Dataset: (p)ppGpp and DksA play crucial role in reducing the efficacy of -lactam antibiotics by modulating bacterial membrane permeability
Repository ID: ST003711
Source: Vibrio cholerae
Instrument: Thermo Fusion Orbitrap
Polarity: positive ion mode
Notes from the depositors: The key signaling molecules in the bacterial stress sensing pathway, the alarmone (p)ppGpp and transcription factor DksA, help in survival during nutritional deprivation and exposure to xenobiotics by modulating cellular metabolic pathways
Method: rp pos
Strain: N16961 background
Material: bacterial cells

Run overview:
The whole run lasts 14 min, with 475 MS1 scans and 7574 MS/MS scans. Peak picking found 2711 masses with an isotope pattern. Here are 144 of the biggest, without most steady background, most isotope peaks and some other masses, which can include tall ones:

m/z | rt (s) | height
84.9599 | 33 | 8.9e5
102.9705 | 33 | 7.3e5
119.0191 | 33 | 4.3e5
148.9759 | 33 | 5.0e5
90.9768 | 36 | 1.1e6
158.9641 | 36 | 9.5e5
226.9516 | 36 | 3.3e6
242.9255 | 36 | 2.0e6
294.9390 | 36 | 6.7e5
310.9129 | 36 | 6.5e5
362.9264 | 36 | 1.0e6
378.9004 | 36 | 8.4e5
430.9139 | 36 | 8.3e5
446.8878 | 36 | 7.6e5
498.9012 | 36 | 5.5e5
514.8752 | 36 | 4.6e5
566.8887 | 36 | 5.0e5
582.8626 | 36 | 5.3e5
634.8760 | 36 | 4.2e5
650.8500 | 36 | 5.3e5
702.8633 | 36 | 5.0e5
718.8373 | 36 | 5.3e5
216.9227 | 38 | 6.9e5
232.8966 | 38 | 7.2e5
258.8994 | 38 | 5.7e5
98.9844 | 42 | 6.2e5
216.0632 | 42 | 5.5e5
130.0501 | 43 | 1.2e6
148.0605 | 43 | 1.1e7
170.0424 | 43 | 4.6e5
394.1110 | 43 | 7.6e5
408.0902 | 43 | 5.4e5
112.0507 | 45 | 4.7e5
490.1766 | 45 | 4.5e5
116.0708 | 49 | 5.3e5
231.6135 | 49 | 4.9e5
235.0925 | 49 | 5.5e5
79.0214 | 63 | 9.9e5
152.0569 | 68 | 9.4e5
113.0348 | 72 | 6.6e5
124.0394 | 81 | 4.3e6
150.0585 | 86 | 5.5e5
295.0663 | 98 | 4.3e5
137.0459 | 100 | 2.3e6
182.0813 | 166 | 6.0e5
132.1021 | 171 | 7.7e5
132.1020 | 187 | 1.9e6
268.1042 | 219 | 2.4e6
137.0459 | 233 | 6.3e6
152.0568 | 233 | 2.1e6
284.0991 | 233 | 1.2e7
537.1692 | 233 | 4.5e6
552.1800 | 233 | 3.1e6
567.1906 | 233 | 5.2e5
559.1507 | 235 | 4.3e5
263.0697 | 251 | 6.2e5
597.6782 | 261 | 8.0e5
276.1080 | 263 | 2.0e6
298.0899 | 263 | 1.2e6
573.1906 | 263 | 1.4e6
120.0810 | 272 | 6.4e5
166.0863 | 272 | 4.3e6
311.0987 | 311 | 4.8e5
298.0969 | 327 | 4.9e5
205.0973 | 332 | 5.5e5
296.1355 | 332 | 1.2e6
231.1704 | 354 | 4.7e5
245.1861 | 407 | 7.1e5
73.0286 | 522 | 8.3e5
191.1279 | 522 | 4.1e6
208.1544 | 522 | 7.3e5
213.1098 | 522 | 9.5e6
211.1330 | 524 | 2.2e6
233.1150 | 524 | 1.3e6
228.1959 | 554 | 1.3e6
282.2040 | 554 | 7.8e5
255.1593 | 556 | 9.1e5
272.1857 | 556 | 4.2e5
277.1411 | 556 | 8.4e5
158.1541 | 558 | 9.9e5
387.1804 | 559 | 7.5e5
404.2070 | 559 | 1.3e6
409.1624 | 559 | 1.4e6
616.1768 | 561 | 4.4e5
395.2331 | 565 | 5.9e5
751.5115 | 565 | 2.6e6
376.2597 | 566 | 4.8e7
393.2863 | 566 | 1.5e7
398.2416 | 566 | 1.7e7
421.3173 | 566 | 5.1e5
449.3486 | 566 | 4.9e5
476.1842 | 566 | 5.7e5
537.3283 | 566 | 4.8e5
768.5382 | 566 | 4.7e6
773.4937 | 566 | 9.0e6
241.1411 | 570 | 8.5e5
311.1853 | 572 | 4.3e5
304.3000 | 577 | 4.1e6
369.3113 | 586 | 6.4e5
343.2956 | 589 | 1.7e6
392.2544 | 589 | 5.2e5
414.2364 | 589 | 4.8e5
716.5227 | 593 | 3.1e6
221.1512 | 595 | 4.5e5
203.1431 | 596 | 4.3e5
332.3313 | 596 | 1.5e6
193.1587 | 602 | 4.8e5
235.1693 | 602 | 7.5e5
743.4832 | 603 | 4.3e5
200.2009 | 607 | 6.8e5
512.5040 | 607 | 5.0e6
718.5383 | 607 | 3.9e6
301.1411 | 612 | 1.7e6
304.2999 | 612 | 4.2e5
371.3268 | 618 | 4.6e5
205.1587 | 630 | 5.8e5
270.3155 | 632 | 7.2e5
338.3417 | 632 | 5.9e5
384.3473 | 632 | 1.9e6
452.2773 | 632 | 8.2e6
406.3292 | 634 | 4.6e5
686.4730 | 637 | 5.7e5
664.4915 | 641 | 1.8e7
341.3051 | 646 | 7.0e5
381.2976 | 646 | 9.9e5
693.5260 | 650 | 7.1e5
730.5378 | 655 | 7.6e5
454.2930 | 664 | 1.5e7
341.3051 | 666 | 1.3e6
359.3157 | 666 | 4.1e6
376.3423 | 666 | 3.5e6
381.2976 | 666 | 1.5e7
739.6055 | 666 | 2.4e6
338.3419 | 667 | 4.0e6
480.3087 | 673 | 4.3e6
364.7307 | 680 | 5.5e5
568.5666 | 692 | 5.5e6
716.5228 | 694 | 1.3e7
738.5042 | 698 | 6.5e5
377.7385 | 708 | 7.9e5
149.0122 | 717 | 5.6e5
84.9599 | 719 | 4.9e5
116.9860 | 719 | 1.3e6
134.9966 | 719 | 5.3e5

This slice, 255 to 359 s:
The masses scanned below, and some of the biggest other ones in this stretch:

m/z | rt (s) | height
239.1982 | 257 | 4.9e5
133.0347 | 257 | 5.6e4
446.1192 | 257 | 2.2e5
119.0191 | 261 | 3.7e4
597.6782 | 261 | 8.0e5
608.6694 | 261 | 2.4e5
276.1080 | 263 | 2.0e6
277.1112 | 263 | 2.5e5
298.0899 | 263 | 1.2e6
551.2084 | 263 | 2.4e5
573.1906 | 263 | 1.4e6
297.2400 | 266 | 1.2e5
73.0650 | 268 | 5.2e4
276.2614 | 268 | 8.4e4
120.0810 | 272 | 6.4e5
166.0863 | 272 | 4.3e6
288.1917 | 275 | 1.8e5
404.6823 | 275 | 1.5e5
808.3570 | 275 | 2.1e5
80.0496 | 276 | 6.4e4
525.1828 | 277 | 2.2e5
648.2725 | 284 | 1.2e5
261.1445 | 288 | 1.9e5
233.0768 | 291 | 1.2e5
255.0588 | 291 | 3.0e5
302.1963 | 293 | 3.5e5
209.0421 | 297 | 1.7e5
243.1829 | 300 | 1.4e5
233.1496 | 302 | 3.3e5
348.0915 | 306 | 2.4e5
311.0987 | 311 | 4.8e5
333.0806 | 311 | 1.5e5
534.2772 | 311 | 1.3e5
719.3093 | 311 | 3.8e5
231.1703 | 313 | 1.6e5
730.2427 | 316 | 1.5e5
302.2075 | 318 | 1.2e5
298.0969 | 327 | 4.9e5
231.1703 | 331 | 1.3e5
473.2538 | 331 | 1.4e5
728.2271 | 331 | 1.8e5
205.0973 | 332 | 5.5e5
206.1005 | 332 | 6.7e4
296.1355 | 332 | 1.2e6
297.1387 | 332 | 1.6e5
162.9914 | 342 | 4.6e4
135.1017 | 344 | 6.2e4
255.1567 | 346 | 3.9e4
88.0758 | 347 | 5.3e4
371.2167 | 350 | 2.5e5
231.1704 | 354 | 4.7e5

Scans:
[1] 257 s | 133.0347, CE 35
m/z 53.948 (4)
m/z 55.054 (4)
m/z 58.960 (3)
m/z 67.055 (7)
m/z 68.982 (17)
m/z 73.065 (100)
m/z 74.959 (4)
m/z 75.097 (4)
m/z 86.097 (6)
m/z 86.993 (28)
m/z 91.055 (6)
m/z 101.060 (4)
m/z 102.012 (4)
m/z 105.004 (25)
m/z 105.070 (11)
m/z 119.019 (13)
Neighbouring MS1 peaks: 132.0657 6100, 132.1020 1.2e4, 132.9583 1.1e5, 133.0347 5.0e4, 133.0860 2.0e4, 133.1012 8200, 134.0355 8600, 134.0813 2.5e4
Likely magnesium adduct ion: MgC3H9O4+. The spectrum may be mixed.

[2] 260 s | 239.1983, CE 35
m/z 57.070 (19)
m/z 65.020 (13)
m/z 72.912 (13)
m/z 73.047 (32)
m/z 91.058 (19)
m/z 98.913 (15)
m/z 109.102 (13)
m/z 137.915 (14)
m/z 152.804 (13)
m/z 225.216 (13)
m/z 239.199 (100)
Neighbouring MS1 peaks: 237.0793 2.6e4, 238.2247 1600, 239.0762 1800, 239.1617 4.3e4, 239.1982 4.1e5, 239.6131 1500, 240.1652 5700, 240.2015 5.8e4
Likely siloxane background ion. A better scan would help confirm this.

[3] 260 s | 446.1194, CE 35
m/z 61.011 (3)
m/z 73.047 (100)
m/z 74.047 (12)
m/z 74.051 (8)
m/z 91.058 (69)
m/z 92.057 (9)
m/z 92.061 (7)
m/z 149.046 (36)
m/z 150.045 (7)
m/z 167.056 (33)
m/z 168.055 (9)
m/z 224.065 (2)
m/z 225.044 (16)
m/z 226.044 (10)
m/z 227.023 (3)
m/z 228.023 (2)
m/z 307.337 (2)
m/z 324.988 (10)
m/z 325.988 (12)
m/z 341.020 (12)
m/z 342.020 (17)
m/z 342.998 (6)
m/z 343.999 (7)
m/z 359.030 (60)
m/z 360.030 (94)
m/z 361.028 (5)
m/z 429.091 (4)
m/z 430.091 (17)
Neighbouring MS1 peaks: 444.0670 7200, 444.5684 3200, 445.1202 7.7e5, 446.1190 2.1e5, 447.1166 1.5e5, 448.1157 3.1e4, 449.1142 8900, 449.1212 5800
Likely siloxane background ion.

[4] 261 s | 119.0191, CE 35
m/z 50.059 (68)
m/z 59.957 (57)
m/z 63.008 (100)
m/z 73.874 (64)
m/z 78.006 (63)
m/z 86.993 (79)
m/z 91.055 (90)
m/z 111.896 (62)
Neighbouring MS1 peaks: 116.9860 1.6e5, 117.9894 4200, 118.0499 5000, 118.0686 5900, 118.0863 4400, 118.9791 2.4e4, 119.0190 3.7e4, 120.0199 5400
Likely magnesium adduct ion: MgC2H7O4+. A better scan would help confirm this.

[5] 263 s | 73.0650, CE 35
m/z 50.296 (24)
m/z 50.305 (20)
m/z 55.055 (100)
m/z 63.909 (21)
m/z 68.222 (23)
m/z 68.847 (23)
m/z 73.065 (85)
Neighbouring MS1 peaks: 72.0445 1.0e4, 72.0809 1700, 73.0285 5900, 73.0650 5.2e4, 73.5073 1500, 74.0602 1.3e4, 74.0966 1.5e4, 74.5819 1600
Ion formula C4H9O+; adduct and structure open. A better scan would help confirm this.

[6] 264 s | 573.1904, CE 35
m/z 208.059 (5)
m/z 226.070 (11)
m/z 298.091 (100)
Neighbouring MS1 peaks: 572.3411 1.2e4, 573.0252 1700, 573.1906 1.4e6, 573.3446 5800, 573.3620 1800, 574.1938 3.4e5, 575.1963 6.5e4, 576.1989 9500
Likely formula C11H17NO7 ([2M+Na]+, ion C22H34N2NaO14+). This ion alone may not settle the call.
Annotated peaks:
- 298.091 C11H17NNaO7+
- 226.070 C8H13NNaO5+
- 208.059 C8H11NNaO4+

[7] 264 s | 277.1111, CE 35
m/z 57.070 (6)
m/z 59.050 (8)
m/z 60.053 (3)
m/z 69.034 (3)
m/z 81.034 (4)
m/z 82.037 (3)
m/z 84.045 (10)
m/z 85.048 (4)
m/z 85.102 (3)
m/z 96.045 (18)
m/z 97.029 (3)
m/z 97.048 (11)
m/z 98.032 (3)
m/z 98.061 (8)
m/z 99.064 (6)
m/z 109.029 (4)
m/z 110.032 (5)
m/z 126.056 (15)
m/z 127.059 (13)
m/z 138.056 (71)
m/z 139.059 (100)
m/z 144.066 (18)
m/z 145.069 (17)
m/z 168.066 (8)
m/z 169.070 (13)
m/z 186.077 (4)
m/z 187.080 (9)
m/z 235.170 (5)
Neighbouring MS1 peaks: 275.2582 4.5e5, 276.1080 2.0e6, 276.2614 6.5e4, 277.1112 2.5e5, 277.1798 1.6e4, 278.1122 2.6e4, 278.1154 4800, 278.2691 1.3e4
Ion formula C11H18NO7+; adduct and structure open. What was isolated is the M+1 isotope of that ion.

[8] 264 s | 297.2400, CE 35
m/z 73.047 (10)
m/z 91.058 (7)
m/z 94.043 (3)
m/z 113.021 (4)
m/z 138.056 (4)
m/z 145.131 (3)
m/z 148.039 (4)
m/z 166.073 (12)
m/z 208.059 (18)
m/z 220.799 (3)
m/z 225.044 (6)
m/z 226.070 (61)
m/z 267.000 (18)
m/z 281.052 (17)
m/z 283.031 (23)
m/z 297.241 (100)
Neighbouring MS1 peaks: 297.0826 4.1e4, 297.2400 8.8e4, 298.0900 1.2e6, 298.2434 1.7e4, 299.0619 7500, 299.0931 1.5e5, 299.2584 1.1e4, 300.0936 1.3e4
Likely magnesium adduct ion: MgC18H34Na+.

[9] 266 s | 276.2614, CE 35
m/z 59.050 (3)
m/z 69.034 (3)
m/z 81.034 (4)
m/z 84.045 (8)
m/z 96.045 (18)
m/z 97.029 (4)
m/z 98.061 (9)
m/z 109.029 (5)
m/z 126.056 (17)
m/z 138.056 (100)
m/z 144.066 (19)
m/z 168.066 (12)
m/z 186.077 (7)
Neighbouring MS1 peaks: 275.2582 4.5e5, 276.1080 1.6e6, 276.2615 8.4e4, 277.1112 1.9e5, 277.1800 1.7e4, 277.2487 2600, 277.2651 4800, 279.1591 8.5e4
Ion formula C16H35O3+; adduct and structure open. What was isolated is the M+1 isotope of that ion. The spectrum may be mixed.

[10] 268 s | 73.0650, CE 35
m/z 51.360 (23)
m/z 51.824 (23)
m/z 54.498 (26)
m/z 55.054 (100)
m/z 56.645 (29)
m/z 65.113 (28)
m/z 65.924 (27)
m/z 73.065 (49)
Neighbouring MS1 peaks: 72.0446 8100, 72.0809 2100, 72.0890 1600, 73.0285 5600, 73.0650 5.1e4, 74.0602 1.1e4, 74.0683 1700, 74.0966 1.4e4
Ion formula C4H9O+; adduct and structure open. A better scan would help confirm this. Much of the strong signal is not assigned to this ion.

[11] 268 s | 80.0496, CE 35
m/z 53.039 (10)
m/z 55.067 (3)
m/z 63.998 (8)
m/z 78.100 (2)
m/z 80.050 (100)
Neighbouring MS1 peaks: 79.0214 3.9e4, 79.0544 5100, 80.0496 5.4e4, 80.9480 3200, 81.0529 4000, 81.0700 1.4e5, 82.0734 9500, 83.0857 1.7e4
Ion formula C5H6N+; adduct and structure open.

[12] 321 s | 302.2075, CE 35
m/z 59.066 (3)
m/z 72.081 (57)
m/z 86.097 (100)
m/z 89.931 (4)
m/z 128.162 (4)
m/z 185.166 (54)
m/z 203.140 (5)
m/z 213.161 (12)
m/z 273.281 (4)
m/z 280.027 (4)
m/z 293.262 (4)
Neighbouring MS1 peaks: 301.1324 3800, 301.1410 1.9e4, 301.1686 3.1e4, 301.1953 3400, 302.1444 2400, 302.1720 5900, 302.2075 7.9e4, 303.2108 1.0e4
Tentatively Ile-Val-Ala, CCC(C)C(N)C(=O)NC(C(=O)NC(C)C(=O)O)C(C)C or a related isomer (C14H27N3O4, [M+H]+). Class: Polypeptides.
Possible structures for C14H27N3O4 [M+H]+ (probability):
- Ile-Val-Ala, CCC(C)C(N)C(=O)NC(C(=O)NC(C)C(=O)O)C(C)C (0.24)
- Val-Ile-Ala, CCC(C)C(NC(=O)C(N)C(C)C)C(=O)NC(C)C(=O)O (0.04)
- Leu-Val-Ala, CC(C)CC(N)C(=O)NC(C(=O)NC(C)C(=O)O)C(C)C (0.03)
- not listed (0.69)
Annotated peaks:
- 213.161 C11H21N2O2+
- 203.140 C9H19N2O3+
- 185.166 C10H21N2O+
- 86.097 C5H12N+
- 72.081 C4H10N+

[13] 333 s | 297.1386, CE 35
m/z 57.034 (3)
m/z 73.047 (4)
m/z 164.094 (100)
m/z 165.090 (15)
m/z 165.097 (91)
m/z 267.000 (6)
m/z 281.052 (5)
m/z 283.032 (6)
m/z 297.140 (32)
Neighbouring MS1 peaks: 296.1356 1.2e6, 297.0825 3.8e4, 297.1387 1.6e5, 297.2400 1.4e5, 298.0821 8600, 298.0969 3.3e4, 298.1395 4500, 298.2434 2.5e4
Tentatively N6,N6-Dimethyladenosine, CN(C)c1ncnc2c1ncn2C1OC(CO)C(O)C1O or a related isomer (C12H17N5O4, [M+H]+). Class: Purine nucleosides. What was isolated is the M+1 isotope of that ion. The spectrum may be mixed.

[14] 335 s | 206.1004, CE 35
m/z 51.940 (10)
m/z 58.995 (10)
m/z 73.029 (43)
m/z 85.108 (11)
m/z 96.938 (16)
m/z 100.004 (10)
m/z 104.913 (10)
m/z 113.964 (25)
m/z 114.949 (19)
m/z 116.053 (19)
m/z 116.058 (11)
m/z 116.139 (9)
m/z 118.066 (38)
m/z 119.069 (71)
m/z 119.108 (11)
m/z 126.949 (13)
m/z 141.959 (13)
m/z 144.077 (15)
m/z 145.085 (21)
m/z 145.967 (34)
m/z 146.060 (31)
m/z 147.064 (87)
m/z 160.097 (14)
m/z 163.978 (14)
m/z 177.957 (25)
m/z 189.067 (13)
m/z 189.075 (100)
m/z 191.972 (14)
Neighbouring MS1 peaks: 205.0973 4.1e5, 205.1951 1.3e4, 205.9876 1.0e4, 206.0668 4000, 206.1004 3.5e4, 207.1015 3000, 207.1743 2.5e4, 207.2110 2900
Ion formula C11H13N2O2+; adduct and structure open. What was isolated is the M+1 isotope of that ion.

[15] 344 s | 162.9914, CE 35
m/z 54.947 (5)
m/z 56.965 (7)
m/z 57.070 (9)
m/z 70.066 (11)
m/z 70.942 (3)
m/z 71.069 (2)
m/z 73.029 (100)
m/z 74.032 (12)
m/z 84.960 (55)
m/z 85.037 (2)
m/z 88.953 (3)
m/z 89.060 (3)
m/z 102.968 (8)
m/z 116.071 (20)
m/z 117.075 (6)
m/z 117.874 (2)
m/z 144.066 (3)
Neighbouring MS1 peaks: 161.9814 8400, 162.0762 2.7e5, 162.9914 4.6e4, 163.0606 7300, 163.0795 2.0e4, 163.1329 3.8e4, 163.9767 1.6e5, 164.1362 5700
Unknown. The spectrum may be mixed.

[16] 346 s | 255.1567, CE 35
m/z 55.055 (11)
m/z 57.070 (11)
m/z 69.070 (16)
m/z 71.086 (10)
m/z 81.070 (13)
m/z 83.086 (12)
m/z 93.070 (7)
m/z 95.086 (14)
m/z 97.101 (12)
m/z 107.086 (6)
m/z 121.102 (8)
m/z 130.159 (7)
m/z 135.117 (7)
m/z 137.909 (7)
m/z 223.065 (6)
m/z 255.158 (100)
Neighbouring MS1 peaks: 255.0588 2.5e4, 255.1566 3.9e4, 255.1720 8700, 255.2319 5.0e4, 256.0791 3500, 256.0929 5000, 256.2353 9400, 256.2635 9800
Ion formula probably C12H24NaO4+. This ion alone may not settle the call. The spectrum may be mixed.
Annotated peaks:
- 255.158 precursor
- 135.117 C10H15+
- 121.102 C9H13+
- 107.086 C8H11+
- 97.101 C7H13+
- 95.086 C7H11+
- 93.070 C7H9+
- 83.086 C6H11+
- 81.070 C6H9+
- 71.086 C5H11+
- 69.070 C5H9+
- 57.070 C4H9+
- 55.055 C4H7+

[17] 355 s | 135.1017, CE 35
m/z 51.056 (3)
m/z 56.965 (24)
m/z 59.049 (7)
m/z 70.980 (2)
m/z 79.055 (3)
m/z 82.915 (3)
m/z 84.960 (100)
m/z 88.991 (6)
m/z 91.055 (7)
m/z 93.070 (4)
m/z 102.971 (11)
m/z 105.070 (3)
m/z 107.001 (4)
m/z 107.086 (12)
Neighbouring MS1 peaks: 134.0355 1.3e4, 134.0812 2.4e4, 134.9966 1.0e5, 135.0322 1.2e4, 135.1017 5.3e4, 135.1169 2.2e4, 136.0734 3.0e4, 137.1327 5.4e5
Ion formula probably C6H15O3+. Much of the strong signal is not assigned to this ion. The spectrum may be mixed.

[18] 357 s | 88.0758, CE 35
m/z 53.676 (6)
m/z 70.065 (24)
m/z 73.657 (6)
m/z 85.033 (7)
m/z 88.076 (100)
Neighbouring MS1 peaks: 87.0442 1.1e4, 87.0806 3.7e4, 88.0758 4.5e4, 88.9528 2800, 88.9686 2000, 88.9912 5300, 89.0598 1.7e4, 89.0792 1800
Ion formula C4H10NO+; adduct and structure open. A better scan would help confirm this.
Annotated peaks:
- 88.076 precursor
- 70.065 C4H8N+

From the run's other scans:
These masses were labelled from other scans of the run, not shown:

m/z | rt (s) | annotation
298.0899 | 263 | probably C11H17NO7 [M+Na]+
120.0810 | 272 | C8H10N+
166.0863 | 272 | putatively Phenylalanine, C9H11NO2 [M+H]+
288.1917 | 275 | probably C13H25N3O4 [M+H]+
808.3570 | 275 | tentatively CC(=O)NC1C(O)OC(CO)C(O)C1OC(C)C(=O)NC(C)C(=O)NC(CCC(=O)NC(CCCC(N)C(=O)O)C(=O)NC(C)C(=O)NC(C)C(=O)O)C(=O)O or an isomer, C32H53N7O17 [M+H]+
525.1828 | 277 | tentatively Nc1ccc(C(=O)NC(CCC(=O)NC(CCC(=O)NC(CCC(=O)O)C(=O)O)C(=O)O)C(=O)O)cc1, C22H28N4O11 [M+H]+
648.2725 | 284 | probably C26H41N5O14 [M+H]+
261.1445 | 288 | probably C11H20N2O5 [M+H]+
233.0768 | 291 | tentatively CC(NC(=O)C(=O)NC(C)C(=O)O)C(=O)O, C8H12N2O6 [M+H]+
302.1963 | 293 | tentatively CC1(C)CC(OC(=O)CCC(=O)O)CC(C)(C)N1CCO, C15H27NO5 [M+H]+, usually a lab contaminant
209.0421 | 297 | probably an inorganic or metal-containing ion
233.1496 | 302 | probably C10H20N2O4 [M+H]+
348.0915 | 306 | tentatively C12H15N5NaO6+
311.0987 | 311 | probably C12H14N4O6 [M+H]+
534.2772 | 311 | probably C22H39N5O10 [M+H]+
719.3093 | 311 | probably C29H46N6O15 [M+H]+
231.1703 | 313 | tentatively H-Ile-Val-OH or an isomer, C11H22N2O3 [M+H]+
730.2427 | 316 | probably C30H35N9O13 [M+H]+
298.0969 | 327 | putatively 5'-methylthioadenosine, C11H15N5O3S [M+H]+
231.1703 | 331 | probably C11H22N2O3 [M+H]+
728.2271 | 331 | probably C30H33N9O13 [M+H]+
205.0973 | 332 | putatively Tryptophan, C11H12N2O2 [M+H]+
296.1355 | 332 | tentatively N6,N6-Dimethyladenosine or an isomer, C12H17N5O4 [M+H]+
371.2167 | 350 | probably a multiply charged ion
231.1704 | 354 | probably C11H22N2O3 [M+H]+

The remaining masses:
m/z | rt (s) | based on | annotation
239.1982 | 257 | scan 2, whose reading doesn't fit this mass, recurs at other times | unassigned (perhaps background, or a peak's tail)
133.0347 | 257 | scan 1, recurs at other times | probably a magnesium adduct ion (perhaps background, or a peak's tail)
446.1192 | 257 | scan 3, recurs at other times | probably a siloxane background ion (perhaps background, or a peak's tail)
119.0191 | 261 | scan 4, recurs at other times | probably a magnesium adduct ion (perhaps background, or a peak's tail)
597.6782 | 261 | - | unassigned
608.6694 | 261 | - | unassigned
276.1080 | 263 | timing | probably [M+H]+ of the molecule that gives 298.0899 (C11H17NO7)
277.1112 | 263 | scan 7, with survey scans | probably an isotope peak of 276.1080
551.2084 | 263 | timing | probably [2M+H]+ of the molecule that gives 298.0899 (C11H17NO7)
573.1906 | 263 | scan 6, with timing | probably [2M+Na]+ of the molecule that gives 298.0899 (C11H17NO7)
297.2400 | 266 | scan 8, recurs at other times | probably a magnesium adduct ion (perhaps background, or a peak's tail)
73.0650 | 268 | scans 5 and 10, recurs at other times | probably C4H9O+ (perhaps background, or a peak's tail)
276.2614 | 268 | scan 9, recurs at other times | perhaps an isotope peak of C16H35O3+ (perhaps background, or a peak's tail)
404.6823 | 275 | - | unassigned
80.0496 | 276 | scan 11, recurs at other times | probably C5H6N+ (perhaps background, or a peak's tail)
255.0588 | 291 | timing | probably [M+Na]+ of the molecule that gives 233.0768 (tentatively CC(NC(=O)C(=O)NC(C)C(=O)O)C(=O)O)
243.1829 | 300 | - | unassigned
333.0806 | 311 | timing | probably [M+Na]+ of the molecule that gives 311.0987 (C12H14N4O6)
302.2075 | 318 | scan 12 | tentatively Ile-Val-Ala or an isomer, C14H27N3O4 [M+H]+
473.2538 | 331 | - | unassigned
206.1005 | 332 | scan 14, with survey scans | probably an isotope peak of 205.0973
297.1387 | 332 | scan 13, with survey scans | probably an isotope peak of 296.1355
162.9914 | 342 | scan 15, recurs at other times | unassigned (perhaps background, or a peak's tail)
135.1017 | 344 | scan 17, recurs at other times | tentatively C6H15O3+ (the spectrum may be mixed) (perhaps background, or a peak's tail)
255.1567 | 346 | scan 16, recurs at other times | tentatively C12H24NaO4+ (the spectrum may be mixed) (perhaps background, or a peak's tail)
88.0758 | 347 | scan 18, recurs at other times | probably C4H10NO+ (perhaps background, or a peak's tail)

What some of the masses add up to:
- At 263 s, 4 masses probably come from one molecule, C11H17NO7: 298.0899 [M+Na]+, 276.1080 [M+H]+, 551.2084 [2M+H]+ and 573.1906 [2M+Na]+.
- At 291 s, 2 masses probably come from one molecule, tentatively CC(NC(=O)C(=O)NC(C)C(=O)O)C(=O)O (C8H12N2O6): 233.0768 [M+H]+ and 255.0588 [M+Na]+.
- At 311 s, 2 masses probably come from one molecule, C12H14N4O6: 311.0987 [M+H]+ and 333.0806 [M+Na]+.